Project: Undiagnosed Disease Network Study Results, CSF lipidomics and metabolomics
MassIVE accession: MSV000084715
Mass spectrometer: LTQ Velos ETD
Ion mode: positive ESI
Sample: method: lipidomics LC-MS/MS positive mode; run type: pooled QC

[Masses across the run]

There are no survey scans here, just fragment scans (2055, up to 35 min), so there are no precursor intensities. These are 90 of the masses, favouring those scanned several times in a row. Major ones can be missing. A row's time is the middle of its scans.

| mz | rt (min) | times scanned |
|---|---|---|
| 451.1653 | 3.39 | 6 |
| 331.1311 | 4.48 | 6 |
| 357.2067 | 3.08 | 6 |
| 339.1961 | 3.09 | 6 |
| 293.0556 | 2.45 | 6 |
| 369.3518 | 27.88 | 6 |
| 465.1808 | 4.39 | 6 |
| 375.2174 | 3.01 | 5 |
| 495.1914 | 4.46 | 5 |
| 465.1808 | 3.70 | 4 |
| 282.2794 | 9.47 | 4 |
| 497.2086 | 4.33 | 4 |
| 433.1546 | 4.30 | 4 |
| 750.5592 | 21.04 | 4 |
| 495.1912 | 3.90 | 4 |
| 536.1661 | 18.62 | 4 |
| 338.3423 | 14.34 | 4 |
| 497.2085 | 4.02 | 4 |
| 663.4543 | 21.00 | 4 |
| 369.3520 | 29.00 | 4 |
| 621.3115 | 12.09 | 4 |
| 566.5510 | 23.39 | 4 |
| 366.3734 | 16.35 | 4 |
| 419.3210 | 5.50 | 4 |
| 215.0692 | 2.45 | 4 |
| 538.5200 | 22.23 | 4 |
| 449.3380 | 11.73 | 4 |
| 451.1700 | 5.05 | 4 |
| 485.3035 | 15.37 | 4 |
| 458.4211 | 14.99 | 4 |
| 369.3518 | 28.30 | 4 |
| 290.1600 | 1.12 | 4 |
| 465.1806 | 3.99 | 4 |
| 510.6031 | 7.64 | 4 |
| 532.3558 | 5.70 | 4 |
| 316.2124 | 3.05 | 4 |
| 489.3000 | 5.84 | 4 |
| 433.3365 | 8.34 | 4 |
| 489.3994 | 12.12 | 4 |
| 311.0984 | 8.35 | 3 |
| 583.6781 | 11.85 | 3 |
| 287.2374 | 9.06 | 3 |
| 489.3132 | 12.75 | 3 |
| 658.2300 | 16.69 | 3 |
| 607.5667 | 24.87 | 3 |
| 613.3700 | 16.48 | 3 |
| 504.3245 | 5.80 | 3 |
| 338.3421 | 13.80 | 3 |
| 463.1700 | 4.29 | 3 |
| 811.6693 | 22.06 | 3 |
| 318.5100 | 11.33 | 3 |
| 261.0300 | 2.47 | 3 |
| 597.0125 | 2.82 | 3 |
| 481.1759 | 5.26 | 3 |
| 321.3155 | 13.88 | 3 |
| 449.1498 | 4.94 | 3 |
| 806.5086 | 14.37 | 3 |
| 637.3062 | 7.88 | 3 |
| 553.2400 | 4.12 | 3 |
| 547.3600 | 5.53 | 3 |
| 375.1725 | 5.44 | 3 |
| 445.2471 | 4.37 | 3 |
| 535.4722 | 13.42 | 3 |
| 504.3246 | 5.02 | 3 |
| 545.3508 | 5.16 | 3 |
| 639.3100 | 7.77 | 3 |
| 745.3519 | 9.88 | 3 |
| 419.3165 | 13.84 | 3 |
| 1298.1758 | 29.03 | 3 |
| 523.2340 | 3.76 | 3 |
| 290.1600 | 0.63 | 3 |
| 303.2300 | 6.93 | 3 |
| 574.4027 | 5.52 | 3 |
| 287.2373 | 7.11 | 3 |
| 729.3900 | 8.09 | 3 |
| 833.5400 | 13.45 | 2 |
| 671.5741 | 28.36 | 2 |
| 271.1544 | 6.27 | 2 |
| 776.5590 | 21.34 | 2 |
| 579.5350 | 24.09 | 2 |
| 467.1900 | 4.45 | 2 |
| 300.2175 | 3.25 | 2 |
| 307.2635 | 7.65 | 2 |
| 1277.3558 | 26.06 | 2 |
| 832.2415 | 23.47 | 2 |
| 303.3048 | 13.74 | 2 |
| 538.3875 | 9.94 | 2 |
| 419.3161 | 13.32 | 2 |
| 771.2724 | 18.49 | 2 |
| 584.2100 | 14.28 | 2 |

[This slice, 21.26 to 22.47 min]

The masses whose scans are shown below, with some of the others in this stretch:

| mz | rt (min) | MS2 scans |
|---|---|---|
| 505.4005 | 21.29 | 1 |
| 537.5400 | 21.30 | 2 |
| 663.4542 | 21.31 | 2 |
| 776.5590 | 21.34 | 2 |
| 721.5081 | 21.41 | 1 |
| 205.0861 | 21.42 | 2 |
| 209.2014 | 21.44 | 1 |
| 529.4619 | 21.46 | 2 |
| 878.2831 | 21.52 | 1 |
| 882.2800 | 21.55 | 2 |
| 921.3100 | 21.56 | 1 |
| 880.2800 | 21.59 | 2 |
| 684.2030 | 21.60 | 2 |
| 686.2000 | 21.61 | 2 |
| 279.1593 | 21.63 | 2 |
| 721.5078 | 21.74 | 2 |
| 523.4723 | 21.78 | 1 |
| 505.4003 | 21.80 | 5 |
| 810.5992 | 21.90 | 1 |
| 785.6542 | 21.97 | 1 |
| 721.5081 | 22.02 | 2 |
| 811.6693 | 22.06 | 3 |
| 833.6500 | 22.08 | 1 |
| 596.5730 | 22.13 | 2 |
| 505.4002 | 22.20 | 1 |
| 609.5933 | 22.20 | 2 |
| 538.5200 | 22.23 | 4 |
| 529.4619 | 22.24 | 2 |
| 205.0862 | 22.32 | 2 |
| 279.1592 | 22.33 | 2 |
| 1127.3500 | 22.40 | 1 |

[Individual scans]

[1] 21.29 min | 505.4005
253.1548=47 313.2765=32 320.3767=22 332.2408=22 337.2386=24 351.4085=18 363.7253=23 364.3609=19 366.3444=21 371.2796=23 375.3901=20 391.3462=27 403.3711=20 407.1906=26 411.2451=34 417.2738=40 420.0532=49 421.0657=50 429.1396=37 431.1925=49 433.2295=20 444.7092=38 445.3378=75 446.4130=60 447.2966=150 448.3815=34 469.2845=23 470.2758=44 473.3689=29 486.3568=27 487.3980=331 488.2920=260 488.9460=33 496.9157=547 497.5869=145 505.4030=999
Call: Ion formula probably C30H53N2O4+. A better scan would help confirm this. Some main peaks are unassigned, so the spectrum may be mixed.

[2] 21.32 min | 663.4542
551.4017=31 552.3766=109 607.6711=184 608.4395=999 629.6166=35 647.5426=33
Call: Composition C42H64O4P+; not identified further. A better scan would help confirm this.

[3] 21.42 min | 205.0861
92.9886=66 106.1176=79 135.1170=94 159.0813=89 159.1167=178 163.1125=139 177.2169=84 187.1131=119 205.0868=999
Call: Composition C12H13O3+; not identified further. A better scan would help confirm this.

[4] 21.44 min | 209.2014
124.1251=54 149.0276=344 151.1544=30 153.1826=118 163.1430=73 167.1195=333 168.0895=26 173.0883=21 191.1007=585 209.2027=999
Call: Composition C13H25N2+; not identified further. A better scan would help confirm this.

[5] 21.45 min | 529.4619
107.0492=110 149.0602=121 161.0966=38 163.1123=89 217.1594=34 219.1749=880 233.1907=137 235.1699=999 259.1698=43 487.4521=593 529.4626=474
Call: Ion formula probably C35H61O3+.
Structure candidates for C35H60O3 [M+H]+, most likely first:
- 0.12 CCCCCCCCCCCCCCCCCCOC(=O)C=Cc1cc(C(C)(C)C)c(O)c(C(C)(C)C)c1
- 0.88 something else
Peak assignments:
- 529.4626 = C35H61O3+ (precursor)
- 487.4521 = C33H59O2+ (loss of C2H2O)
- 259.1698 = C17H23O2+
- 235.1699 = C15H23O2+
- 233.1907 = C16H25O+
- 219.1749 = C15H23O+
- 163.1123 = C11H15O+
- 149.0602 = C9H9O2+
- 107.0492 = C7H7O+

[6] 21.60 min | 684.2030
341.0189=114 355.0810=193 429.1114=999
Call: Likely siloxane background ion. A better scan would help confirm this.

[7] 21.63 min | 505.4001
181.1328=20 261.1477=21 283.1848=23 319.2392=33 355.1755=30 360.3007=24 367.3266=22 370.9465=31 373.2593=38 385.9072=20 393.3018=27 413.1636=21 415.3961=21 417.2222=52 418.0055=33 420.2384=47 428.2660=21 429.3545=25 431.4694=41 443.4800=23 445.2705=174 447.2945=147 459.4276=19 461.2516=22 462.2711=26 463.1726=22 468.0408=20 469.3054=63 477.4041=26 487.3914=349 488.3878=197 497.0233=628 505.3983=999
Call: Ion formula probably C30H53N2O4+. A better scan would help confirm this.

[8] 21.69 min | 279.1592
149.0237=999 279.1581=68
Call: Likely formula C16H22O4 ([M+H]+, ion C16H23O4+). Class: Benzene and substituted derivatives.
Structure candidates for C16H22O4 [M+H]+, most likely first:
- 0.30 Dibutyl phthalate, CCCCOC(=O)c1ccccc1C(=O)OCCCC
- 0.05 Diisobutyl phthalate, CC(C)COC(=O)c1ccccc1C(=O)OCC(C)C
- 0.05 Octyl hydrogen phthalate, CCCCCCCCOC(=O)c1ccccc1C(=O)O
- 0.60 something else
Peak assignments:
- 279.1581 = C16H23O4+ (precursor)
- 149.0237 = C8H5O3+

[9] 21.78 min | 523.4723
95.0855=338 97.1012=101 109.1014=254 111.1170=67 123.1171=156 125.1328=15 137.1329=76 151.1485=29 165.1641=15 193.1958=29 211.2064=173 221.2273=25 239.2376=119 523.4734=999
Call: Ion formula probably C33H63O4+.
Peak assignments:
- 523.4734 = C33H63O4+ (precursor)
- 239.2376 = C16H31O+
- 221.2273 = C16H29+
- 211.2064 = C14H27O+
- 193.1958 = C14H25+
- 165.1641 = C12H21+
- 151.1485 = C11H19+
- 137.1329 = C10H17+
- 125.1328 = C9H17+
- 123.1171 = C9H15+
- 111.1170 = C8H15+
- 109.1014 = C8H13+
- 97.1012 = C7H13+
- 95.0855 = C7H11+

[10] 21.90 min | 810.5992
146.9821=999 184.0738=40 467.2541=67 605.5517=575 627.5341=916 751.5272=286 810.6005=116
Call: Composition C44H86NNaO8P+; not identified further. A better scan would help confirm this.
Peak assignments:
- 810.6005 = C44H86NNaO8P+ (precursor)
- 751.5272 = C41H77NaO8P+ (loss of C3H9N)
- 467.2541 = C23H41NaO6P+
- 146.9821 = C2H5NaO4P+

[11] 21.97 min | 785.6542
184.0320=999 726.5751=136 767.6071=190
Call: Probably SM 40:2;O2, C45H89N2O6P, as [M+H]+.

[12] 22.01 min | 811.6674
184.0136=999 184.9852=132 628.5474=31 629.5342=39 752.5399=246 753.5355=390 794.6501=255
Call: Ion formula probably C47H92N2O6P+. A better scan would help confirm this.

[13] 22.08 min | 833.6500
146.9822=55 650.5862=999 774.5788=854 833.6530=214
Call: Probably SM 42:3;O2, C47H91N2O6P, as [M+Na]+.
Peak assignments:
- 833.6530 = C47H91N2NaO6P+ (precursor)
- 774.5788 = C44H82NNaO6P+ (loss of C3H9N)
- 146.9822 = C2H5NaO4P+

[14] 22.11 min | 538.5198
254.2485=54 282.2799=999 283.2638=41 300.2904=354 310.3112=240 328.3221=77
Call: Likely formula C34H67NO3 ([M+H]+, ion C34H68NO3+). Class: Fatty Acyls.
Structure candidates for C34H67NO3 [M+H]+, most likely first:
- 0.25 2-(hexadecanoylamino)ethyl hexadecanoate, CCCCCCCCCCCCCCCC(=O)NCCOC(=O)CCCCCCCCCCCCCCC
- 0.06 N-hexadecanoyl-N-(2-hydroxyethyl)hexadecanamide, CCCCCCCCCCCCCCCC(=O)N(CCO)C(=O)CCCCCCCCCCCCCCC
- 0.69 something else
Peak assignments:
- 328.3221 = C20H42NO2+
- 310.3112 = C20H40NO+
- 300.2904 = C18H38NO2+
- 283.2638 = C18H35O2+
- 282.2799 = C18H36NO+
- 254.2485 = C16H32NO+

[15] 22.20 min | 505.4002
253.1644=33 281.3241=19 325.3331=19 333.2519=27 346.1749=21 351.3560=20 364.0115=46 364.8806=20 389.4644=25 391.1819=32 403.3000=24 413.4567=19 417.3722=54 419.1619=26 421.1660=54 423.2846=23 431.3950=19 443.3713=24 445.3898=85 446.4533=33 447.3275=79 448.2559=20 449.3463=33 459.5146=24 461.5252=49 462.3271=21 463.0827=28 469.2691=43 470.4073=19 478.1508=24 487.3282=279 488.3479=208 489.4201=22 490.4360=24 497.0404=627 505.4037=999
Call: Ion formula probably C30H53N2O4+. A better scan would help confirm this.

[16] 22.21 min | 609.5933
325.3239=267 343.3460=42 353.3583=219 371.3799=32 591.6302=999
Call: Composition C38H77N2O3+; not identified further. A better scan would help confirm this. Some main peaks are unassigned, so the spectrum may be mixed.

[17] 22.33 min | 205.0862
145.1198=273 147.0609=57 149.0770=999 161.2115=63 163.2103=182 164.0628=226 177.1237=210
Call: Composition C12H13O3+; not identified further. A better scan would help confirm this. Some main peaks are unassigned, so the spectrum may be mixed.

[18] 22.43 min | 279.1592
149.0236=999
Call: Likely formula C16H22O4 ([M+H]+, ion C16H23O4+). Class: Benzene and substituted derivatives.
Peak assignments:
- 149.0236 = C8H5O3+

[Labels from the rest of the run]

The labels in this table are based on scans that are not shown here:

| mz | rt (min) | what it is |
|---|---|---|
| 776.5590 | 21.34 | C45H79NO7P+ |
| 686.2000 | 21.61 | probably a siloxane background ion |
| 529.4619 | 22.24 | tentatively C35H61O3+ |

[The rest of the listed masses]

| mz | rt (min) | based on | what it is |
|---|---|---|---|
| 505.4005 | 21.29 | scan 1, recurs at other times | tentatively C30H53N2O4+ (the spectrum may be mixed) (perhaps background, or a peak's tail) |
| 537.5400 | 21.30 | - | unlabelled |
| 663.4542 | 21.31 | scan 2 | probably C42H64O4P+ |
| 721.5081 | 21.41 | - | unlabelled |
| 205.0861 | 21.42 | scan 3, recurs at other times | probably C12H13O3+ (perhaps background, or a peak's tail) |
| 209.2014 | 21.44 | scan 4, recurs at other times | probably C13H25N2+ (perhaps background, or a peak's tail) |
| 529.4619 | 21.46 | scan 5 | tentatively C35H61O3+ |
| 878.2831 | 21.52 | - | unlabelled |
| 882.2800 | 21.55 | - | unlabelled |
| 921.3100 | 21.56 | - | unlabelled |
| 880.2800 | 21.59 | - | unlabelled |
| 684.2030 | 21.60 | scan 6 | probably a siloxane background ion |
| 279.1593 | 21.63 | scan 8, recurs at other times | probably C16H22O4 [M+H]+ (perhaps background, or a peak's tail) |
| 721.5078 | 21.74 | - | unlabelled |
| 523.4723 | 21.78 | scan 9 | tentatively C33H63O4+ |
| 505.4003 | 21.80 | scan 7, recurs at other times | tentatively C30H53N2O4+ (perhaps background, or a peak's tail) |
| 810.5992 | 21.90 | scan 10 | probably C44H86NNaO8P+ |
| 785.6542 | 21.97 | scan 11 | likely SM 40:2;O2, C45H89N2O6P [M+H]+ |
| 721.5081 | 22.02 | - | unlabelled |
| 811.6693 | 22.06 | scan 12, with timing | probably [M+H]+ of the molecule that gives 833.6500 (likely SM 42:3;O2) |
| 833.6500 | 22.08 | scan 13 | likely SM 42:3;O2, C47H91N2O6P [M+Na]+ |
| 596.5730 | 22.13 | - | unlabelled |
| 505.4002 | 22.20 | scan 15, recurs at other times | tentatively C30H53N2O4+ (perhaps background, or a peak's tail) |
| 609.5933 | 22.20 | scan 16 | probably C38H77N2O3+ (the spectrum may be mixed) |
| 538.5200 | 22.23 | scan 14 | probably C34H67NO3 [M+H]+ |
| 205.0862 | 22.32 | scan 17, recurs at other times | probably C12H13O3+ (the spectrum may be mixed) (perhaps background, or a peak's tail) |
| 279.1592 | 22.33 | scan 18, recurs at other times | probably C16H22O4 [M+H]+ (perhaps background, or a peak's tail) |
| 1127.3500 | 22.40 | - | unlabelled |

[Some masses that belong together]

- At 22.08 min, 2 masses probably come from one molecule, likely SM 42:3;O2 (C47H91N2O6P): 833.6500 [M+Na]+ and 811.6693 [M+H]+.